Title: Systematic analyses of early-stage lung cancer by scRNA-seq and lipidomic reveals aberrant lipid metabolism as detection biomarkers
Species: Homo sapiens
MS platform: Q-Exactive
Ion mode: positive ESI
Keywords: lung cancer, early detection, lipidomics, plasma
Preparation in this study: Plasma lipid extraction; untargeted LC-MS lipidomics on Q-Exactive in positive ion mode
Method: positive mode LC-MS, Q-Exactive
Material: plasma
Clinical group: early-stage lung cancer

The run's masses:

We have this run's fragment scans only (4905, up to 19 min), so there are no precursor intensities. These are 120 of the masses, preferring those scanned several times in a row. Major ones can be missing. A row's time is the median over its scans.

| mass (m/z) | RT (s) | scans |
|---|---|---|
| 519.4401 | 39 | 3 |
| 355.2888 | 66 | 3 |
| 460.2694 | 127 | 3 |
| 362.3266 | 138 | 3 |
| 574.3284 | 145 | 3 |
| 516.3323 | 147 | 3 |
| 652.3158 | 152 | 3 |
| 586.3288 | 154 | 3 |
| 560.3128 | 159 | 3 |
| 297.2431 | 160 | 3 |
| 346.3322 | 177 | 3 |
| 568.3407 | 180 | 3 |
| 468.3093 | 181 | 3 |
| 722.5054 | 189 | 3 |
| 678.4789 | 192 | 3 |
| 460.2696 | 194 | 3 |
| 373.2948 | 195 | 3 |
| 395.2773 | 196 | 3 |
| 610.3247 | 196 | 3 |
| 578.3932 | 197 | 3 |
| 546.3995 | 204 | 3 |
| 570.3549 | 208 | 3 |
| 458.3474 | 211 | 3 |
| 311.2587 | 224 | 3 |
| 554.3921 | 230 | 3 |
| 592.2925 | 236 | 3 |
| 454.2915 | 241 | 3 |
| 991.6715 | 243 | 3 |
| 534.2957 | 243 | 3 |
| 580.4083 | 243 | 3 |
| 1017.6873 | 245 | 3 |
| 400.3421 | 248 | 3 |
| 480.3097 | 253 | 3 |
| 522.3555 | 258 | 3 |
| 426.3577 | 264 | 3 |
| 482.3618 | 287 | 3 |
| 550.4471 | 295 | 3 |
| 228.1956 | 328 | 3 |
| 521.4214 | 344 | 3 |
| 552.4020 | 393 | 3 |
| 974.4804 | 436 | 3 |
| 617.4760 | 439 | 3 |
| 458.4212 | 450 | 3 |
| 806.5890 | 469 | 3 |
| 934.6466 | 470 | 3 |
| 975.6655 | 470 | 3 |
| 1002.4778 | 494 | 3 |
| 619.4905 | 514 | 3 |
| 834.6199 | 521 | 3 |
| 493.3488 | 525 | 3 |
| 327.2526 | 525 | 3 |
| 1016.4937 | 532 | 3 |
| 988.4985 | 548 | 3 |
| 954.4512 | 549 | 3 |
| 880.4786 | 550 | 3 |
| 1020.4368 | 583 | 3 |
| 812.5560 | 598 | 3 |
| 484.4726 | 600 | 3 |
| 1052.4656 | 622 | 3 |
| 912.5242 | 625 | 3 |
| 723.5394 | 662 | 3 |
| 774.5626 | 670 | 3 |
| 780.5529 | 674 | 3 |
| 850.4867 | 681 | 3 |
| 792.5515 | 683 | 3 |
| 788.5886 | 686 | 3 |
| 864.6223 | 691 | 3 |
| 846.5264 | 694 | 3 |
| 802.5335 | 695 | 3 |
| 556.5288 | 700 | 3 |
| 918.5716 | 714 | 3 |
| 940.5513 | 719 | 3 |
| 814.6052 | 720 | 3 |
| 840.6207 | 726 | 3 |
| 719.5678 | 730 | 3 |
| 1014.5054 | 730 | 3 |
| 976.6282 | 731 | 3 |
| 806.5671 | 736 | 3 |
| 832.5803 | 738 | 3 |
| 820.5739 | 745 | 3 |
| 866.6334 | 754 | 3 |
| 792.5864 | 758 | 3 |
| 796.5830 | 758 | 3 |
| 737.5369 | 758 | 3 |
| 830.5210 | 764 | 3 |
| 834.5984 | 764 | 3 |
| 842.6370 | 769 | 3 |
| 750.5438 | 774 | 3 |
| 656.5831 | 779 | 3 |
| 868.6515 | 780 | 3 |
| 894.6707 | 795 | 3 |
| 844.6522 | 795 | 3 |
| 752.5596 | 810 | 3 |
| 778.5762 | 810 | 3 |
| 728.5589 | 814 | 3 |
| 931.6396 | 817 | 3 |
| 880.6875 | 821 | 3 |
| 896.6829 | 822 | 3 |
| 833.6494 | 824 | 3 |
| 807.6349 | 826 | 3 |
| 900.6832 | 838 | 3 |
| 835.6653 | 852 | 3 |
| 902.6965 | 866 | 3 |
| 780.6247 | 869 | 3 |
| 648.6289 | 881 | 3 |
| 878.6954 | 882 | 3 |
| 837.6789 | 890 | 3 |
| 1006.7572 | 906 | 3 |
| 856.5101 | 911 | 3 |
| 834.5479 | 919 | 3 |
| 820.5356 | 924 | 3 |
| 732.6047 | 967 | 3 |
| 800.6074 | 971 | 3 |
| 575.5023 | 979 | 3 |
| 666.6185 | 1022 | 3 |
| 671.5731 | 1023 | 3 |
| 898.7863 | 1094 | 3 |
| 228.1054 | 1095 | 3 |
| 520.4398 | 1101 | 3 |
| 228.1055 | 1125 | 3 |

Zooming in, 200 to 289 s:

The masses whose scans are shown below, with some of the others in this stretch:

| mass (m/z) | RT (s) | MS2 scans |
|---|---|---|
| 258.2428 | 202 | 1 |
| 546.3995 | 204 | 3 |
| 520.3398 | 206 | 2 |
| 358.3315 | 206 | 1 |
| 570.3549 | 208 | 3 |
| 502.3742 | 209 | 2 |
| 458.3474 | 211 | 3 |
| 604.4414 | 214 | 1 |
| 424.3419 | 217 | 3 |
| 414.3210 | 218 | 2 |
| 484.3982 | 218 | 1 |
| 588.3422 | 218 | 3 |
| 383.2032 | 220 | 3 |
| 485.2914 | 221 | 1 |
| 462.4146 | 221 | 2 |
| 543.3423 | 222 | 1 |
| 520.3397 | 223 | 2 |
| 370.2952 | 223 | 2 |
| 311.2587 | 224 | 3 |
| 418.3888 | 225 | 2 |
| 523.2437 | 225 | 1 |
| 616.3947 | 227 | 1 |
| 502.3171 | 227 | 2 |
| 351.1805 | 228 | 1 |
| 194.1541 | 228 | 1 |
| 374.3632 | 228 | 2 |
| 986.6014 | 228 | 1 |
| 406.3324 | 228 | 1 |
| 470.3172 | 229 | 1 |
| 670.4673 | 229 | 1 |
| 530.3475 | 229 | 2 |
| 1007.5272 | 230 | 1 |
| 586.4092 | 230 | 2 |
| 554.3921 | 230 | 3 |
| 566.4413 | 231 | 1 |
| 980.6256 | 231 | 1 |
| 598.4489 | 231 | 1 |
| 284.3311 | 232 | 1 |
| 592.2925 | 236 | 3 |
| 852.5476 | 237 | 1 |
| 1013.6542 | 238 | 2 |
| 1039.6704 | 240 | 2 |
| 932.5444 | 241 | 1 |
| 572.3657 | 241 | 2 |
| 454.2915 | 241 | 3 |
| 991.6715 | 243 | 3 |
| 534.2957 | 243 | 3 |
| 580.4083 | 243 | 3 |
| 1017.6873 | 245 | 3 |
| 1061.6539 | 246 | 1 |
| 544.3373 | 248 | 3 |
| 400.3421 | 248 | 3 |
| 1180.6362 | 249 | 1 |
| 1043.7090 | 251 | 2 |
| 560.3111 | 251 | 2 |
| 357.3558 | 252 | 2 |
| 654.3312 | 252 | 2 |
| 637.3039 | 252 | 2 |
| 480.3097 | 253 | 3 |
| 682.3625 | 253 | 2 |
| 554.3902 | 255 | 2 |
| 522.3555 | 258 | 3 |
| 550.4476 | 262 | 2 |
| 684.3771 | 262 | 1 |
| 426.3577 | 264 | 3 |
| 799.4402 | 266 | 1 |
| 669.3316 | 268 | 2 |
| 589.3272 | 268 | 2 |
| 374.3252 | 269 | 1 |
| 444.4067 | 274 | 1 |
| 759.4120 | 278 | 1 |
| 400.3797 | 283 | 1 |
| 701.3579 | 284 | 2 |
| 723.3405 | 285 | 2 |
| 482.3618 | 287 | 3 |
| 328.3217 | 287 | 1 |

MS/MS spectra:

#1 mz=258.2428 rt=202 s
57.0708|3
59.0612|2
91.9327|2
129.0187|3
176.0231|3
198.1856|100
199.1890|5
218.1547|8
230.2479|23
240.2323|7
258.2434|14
Likely formula C15H31NO2 ([M+H]+, ion C15H32NO2+). Confidence 0.96.
Peak assignments:
- 198.1856: C12H24NO+ (loss of C3H8O)
- 230.2479: C14H32NO+ (loss of CO)
- 240.2323: C15H30NO+ (loss of H2O)
- 258.2434: C15H32NO2+ (precursor)

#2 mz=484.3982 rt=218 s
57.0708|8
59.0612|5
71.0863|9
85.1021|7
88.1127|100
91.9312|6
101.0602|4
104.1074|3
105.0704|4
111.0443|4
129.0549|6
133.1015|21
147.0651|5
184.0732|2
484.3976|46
Tentative formulas, best first: C28H54NO5+, score 0.68. Assuming C28H54NO5+: fragment formulas: 147.0651 C6H11O4+, 133.1015 C10H13+, 129.0549 C6H9O3+, 111.0443 C6H7O2+, 88.1127 C5H14N+, 85.1021 C6H13+, 71.0863 C5H11+, 57.0708 C4H9+.

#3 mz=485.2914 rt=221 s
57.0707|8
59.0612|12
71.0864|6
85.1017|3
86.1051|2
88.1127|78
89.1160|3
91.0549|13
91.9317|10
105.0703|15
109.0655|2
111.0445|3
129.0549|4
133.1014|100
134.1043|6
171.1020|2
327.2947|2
Ion formula C29H41O6+; adduct and structure open. This ion alone may not settle the call. Confidence 0.94.
Peak assignments:
- 57.0707: C4H9+
- 71.0864: C5H11+
- 91.0549: C7H7+
- 105.0703: C8H9+
- 129.0549: C6H9O3+
- 133.1014: C10H13+

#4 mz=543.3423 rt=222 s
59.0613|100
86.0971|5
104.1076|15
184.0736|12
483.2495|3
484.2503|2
Ion formula C31H47N2O6+; adduct and structure open. This ion alone may not settle the call. Confidence 0.96.
Peak assignments:
- 59.0613: C2H7N2+
- 86.0971: C5H12N+
- 104.1076: C5H14NO+

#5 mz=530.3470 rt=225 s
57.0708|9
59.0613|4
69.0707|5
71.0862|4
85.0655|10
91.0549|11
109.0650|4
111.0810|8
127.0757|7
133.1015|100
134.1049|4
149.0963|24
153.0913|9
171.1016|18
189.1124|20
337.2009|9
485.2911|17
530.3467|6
Likely formula C31H44O6 ([M+NH4]+, ion C31H48NO6+). Confidence 0.89.
Peak assignments:
- 57.0708: C4H9+
- 69.0707: C5H9+
- 71.0862: C5H11+
- 85.0655: C5H9O+
- 91.0549: C7H7+
- 111.0810: C7H11O+
- 127.0757: C7H11O2+
- 133.1015: C10H13+
- 149.0963: C10H13O+
- 153.0913: C9H13O2+
- 171.1016: C9H15O3+
- 189.1124: C9H17O4+
- 337.2009: C19H29O5+ (loss of C12H19NO)
- 485.2911: C29H41O6+ (loss of C2H7N)
- 530.3467: C31H48NO6+ (precursor)

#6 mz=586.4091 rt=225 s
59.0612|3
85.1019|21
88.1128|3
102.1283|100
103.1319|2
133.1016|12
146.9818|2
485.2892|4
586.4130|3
Small ions: 133.1016 C10H13+, 102.1283 C6H16N+, 85.1019 C6H13+. Tentative formulas, best first: C35H56NO6+, score 0.45.

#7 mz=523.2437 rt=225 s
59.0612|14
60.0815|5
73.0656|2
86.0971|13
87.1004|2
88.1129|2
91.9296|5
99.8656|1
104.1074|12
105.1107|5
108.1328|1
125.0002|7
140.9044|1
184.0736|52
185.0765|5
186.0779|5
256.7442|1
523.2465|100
Small ions: 104.1074 C5H14NO+, 86.0971 C5H12N+, 60.0815 C3H10N+, 59.0612 C2H7N2+.

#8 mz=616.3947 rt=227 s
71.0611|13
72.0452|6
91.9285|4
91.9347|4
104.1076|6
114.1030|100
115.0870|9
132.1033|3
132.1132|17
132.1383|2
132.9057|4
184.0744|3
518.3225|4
Small ions: 132.1132 C5H14N3O+, 115.0870 C5H11N2O+, 104.1076 C5H14NO+, 72.0452 C3H6NO+, 71.0611 C3H7N2+.

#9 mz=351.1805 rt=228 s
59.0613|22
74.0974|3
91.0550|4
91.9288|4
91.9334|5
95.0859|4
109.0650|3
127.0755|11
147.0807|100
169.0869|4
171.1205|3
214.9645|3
Small ions: 59.0613 C2H7N2+. Tentative formulas, best first: C20H23N4O2+, score 0.10.

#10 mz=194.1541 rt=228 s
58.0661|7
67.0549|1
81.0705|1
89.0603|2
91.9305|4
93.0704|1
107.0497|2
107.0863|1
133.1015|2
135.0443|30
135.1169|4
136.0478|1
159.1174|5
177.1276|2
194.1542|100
Likely formula C12H19NO ([M+H]+, ion C12H20NO+).

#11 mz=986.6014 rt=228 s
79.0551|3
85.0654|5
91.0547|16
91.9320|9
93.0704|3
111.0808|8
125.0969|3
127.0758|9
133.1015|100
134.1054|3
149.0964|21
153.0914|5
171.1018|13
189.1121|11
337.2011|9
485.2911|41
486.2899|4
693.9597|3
[2M+NH4]+ of C29H40O6, probably CCCc1ccc(C2OC(C(O)CO)C3OC(c4ccc(CCC)cc4)OC(CCC)C3O2)cc1. Confidence 0.75. Class: Benzene and substituted derivatives. This ion alone may not settle the call.
Peak assignments:
- 85.0654: C5H9O+
- 91.0547: C7H7+ benzyl/tropylium
- 111.0808: C7H11O+
- 127.0758: C7H11O2+
- 133.1015: C10H13+
- 149.0964: C10H13O+
- 153.0914: C9H13O2+
- 171.1018: C9H15O3+
- 189.1121: C9H17O4+
- 337.2011: C19H29O5+
- 485.2911: C29H41O6+

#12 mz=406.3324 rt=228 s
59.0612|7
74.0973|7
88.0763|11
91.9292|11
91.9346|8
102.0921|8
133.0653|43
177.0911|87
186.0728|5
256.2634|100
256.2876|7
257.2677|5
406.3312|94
Ion formula C25H44NO3+; adduct and structure open. This ion alone may not settle the call. Confidence 0.95.
Peak assignments:
- 74.0973: C4H12N+
- 88.0763: C4H10NO+
- 102.0921: C5H12NO+
- 133.0653: C9H9O+
- 177.0911: C11H13O2+
- 256.2634: C16H34NO+ (loss of C9H10O2)
- 406.3312: C25H44NO3+ (precursor)

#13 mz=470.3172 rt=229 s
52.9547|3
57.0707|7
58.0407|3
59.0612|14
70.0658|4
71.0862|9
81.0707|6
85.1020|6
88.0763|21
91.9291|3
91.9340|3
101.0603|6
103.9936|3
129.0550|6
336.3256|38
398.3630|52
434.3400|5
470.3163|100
Small ions: 88.0763 C4H10NO+, 85.1020 C6H13+, 81.0707 C6H9+, 71.0862 C5H11+, 70.0658 C4H8N+, 59.0612 C2H7N2+, 57.0707 C4H9+.

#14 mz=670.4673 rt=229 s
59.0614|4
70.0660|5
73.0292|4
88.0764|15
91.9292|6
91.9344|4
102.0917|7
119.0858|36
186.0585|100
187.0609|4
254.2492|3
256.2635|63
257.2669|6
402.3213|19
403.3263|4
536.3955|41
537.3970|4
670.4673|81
Small ions: 119.0858 C9H11+, 88.0764 C4H10NO+.

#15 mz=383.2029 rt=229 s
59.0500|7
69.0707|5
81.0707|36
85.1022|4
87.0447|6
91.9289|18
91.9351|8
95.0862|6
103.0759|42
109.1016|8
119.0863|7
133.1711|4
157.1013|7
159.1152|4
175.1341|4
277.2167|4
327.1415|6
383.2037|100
[M+Na]+ of C18H32O7, probably Tributyl citrate, CCCCOC(=O)CC(O)(CC(=O)OCCCC)C(=O)OCCCC. A better scan would help confirm this. Confidence 0.71.
Peak assignments:
- 59.0500: C3H7O+
- 69.0707: C5H9+
- 81.0707: C6H9+
- 85.1022: C6H13+
- 87.0447: C4H7O2+
- 95.0862: C7H11+
- 103.0759: C5H11O2+
- 109.1016: C8H13+
- 119.0863: C9H11+
- 157.1013: C12H13+
- 175.1341: C9H19O3+
- 277.2167: C16H30NaO2+ (loss of C2H2O5)
- 327.1415: C14H24NaO7+ (loss of C4H8)
- 383.2037: C18H32NaO7+ (precursor)
Candidates for C18H32O7 [M+Na]+, with the chance of each:
- Tributyl citrate, CCCCOC(=O)CC(O)(CC(=O)OCCCC)C(=O)OCCCC, p=71%
- something else, p=29%

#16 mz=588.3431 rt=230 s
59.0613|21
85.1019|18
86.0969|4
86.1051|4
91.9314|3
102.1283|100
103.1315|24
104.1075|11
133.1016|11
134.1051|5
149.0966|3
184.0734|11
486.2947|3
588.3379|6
Small ions: 133.1016 C10H13+, 104.1075 C5H14NO+, 102.1283 C6H16N+, 85.1019 C6H13+, 59.0613 C2H7N2+.

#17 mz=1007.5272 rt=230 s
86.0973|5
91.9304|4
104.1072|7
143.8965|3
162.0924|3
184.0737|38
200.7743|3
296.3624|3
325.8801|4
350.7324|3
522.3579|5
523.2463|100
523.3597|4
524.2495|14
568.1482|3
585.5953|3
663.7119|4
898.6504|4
Elutes with scan 11, and together they fit one molecule, C29H40O6, as [2M+NH4]+ there and [2M+K]+ here. From this scan alone: Small ions: 104.1072 C5H14NO+, 86.0973 C5H12N+.

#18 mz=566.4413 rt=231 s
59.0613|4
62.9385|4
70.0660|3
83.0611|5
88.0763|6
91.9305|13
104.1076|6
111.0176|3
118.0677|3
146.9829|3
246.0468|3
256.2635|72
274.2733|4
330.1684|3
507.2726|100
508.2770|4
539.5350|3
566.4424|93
Ion formula probably C34H56N5O2+. This ion alone may not settle the call.

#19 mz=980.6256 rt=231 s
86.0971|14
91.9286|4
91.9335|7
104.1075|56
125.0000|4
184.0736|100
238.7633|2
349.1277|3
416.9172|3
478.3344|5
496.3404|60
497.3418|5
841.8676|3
Small ions: 104.1075 C5H14NO+, 86.0971 C5H12N+.

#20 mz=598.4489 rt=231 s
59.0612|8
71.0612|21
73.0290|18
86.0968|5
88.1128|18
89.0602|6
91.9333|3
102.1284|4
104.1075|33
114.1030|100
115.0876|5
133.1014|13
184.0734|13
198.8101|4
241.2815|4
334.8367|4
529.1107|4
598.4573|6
Small ions: 104.1075 C5H14NO+, 89.0602 C4H9O2+, 88.1128 C5H14N+, 73.0290 C3H5O2+, 71.0612 C3H7N2+, 59.0612 C2H7N2+.

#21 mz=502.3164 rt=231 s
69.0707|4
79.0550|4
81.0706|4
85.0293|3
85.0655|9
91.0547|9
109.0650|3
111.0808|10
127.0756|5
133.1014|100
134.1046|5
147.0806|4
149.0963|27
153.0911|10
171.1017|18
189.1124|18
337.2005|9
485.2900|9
Appears at about the same time as scan 11, and together they fit one molecule, C29H40O6, as [2M+NH4]+ there and [M+NH4]+ here. [M+NH4]+ of C29H40O6; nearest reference C1(CCC)OC(c2ccc(CCC)cc2)OC2C(C(O)CO)OC(c3ccc(CCC)cc3)OC12, or a close isomer.
Peak assignments:
- 79.0550: C6H7+
- 85.0655: C5H9O+
- 91.0547: C7H7+
- 109.0650: C7H9O+
- 133.1014: C10H13+
- 147.0806: C10H11O+
- 149.0963: C10H13O+
- 153.0911: C9H13O2+
- 171.1017: C9H15O3+
- 189.1124: C9H17O4+
- 485.2900: C29H41O6+ (loss of NH3)

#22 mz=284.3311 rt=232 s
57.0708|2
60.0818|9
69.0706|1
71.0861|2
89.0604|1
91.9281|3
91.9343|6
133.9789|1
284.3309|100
Tentatively cetrimonium, CCCCCCCCCCCCCCCC[N+](C)(C)C or a related isomer (C19H42N, [M]+). Confidence 0.59. Class: Organonitrogen compounds. A better scan would help confirm this.
Peak assignments:
- 57.0708: C4H9+
- 60.0818: C3H10N+
- 69.0706: C5H9+
- 71.0861: C5H11+
- 284.3309: C19H42N+ (precursor)

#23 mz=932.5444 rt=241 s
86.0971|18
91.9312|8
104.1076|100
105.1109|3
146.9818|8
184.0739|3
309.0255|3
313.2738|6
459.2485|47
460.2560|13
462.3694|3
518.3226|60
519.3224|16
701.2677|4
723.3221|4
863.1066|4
Small ions: 104.1076 C5H14NO+, 86.0971 C5H12N+.

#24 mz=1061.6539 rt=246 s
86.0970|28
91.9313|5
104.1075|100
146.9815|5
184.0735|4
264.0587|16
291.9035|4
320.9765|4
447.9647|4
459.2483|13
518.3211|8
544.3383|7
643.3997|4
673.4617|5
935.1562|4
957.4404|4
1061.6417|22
Ion formula probably C52H100N2NaO14P2+. Confidence 0.58.
Peak assignments:
- 86.0970: C5H12N+
- 104.1075: C5H14NO+

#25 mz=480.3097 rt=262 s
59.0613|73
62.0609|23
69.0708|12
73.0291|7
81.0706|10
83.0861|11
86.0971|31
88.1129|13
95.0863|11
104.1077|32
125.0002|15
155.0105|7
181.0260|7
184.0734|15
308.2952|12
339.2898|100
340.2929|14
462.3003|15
Ion formula C23H47NO7P+; adduct and structure open. Confidence 1.00. Class: Glycerophospholipids.
Peak assignments:
- 62.0609: C2H8NO+
- 69.0708: C5H9+
- 73.0291: C3H5O2+
- 81.0706: C6H9+
- 83.0861: C6H11+
- 86.0971: C5H12N+
- 88.1129: C5H14N+
- 95.0863: C7H11+
- 104.1077: C5H14NO+
- 125.0002: C2H6O4P+
- 155.0105: C3H8O5P+
- 181.0260: C5H10O5P+
- 308.2952: C20H38NO+ (loss of C3H9O6P)
- 339.2898: C21H39O3+ (loss of C2H8NO4P)
- 462.3003: C23H45NO6P+ (loss of H2O)

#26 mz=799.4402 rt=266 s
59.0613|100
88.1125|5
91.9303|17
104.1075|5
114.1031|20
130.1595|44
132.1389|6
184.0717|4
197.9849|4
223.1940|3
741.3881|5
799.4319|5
Small ions: 132.1389 C7H18NO+, 130.1595 C8H20N+, 88.1125 C5H14N+, 59.0613 C2H7N2+.

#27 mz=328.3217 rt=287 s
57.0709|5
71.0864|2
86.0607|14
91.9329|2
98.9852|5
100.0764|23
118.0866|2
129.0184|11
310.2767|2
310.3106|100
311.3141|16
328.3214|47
Likely formula C20H41NO2 ([M+H]+, ion C20H42NO2+). Confidence 0.86.
Peak assignments:
- 57.0709: C4H9+
- 86.0607: C4H8NO+
- 100.0764: C5H10NO+
- 310.3106: C20H40NO+ (loss of H2O)
- 328.3214: C20H42NO2+ (precursor)

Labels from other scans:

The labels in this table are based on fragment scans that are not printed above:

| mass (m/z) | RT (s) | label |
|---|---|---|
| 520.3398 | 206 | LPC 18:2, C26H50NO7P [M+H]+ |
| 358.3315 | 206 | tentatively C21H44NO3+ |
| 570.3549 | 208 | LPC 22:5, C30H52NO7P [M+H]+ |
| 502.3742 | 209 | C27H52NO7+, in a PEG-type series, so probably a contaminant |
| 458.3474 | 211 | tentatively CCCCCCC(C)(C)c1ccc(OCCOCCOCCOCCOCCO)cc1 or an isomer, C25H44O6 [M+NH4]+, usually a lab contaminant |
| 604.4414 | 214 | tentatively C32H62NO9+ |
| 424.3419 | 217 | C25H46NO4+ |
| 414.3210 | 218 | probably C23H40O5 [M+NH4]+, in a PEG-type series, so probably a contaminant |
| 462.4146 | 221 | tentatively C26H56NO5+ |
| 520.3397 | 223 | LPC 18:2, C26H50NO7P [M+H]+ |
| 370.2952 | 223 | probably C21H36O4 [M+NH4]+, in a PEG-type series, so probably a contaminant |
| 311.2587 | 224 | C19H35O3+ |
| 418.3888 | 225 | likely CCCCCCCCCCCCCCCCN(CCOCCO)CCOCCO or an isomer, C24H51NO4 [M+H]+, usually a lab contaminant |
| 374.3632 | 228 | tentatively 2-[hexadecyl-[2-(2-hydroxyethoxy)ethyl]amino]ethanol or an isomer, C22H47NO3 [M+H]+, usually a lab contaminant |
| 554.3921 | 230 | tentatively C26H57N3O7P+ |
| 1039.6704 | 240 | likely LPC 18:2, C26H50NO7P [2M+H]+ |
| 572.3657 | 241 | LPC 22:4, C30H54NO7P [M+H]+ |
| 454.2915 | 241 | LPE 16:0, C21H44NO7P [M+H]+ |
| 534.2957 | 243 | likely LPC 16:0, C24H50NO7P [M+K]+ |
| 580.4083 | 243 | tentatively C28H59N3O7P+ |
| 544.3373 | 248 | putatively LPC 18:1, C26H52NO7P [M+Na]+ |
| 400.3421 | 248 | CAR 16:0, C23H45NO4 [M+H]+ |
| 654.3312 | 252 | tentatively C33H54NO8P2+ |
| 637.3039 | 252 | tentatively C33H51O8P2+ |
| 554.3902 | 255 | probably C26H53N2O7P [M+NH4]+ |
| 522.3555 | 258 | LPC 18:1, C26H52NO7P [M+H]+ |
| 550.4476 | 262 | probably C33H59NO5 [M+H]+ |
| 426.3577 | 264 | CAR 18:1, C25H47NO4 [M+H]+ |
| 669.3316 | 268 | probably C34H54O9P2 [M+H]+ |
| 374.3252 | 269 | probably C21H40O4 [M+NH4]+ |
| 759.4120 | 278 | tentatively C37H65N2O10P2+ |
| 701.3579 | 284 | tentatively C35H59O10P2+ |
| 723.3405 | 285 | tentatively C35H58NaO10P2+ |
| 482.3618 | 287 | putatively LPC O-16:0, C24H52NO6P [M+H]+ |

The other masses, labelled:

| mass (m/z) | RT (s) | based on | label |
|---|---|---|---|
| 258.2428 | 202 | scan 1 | probably C15H31NO2 [M+H]+ |
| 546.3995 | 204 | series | probably an ethoxylated polymer, in a series with steps of C2H4O |
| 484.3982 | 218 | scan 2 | not assigned |
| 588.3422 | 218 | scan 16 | not assigned |
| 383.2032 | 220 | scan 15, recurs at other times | likely Tributyl citrate, C18H32O7 [M+Na]+, usually a lab contaminant (perhaps background, or a peak's tail) |
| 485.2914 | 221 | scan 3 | probably C29H41O6+ |
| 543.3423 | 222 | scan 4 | probably C31H47N2O6+ |
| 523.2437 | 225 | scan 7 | not assigned |
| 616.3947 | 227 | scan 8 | not assigned |
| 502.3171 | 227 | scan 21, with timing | probably [M+NH4]+ of the molecule that gives 986.6014 (C29H40O6) |
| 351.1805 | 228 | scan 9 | not assigned |
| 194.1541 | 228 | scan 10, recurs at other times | probably C12H19NO [M+H]+ (perhaps background, or a peak's tail) |
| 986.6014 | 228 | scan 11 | likely CCCc1ccc(C2OC(C(O)CO)C3OC(c4ccc(CCC)cc4)OC(CCC)C3O2)cc1, C29H40O6 [2M+NH4]+ |
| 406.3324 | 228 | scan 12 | probably C25H44NO3+ |
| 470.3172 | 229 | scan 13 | not assigned |
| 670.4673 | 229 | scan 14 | not assigned |
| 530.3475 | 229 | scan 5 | probably C31H44O6 [M+NH4]+ |
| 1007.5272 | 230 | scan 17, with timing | probably [2M+K]+ of the molecule that gives 986.6014 (C29H40O6) |
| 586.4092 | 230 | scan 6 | not assigned |
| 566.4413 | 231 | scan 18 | tentatively C34H56N5O2+ |
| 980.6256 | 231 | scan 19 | not assigned |
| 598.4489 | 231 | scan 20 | not assigned |
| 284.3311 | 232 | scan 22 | tentatively cetrimonium or an isomer, C19H42N [M]+, usually a lab contaminant |
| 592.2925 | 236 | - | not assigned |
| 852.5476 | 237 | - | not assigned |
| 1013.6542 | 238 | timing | probably [2M+Na]+ of the molecule that gives 534.2957 (likely LPC 16:0) |
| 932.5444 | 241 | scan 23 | not assigned |
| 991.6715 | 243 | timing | probably [2M+H]+ of the molecule that gives 534.2957 (likely LPC 16:0) |
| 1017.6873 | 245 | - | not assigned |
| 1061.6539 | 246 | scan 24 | tentatively C52H100N2NaO14P2+ |
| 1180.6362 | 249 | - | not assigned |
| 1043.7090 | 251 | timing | probably [2M+H]+ of the molecule that gives 544.3373 (putatively LPC 18:1) |
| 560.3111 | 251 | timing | probably [M+K]+ of the molecule that gives 544.3373 (putatively LPC 18:1) |
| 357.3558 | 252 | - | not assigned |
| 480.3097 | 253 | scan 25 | C23H47NO7P+ |
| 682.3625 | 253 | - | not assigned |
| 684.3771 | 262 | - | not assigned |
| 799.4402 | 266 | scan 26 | not assigned |
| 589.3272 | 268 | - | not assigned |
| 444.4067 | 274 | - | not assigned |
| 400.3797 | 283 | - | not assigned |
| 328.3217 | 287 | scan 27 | probably C20H41NO2 [M+H]+ |

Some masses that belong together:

- At 228 s, 3 masses probably come from one molecule, likely CCCc1ccc(C2OC(C(O)CO)C3OC(c4ccc(CCC)cc4)OC(CCC)C3O2)cc1 (C29H40O6): 986.6014 [2M+NH4]+, 502.3171 [M+NH4]+ and 1007.5272 [2M+K]+.
- At 243 s, 3 masses probably come from one molecule, likely LPC 16:0 (C24H50NO7P): 534.2957 [M+K]+, 991.6715 [2M+H]+ and 1013.6542 [2M+Na]+.
- At 248 s, 3 masses probably come from one molecule, putatively LPC 18:1 (C26H52NO7P): 544.3373 [M+Na]+, 560.3111 [M+K]+ and 1043.7090 [2M+H]+.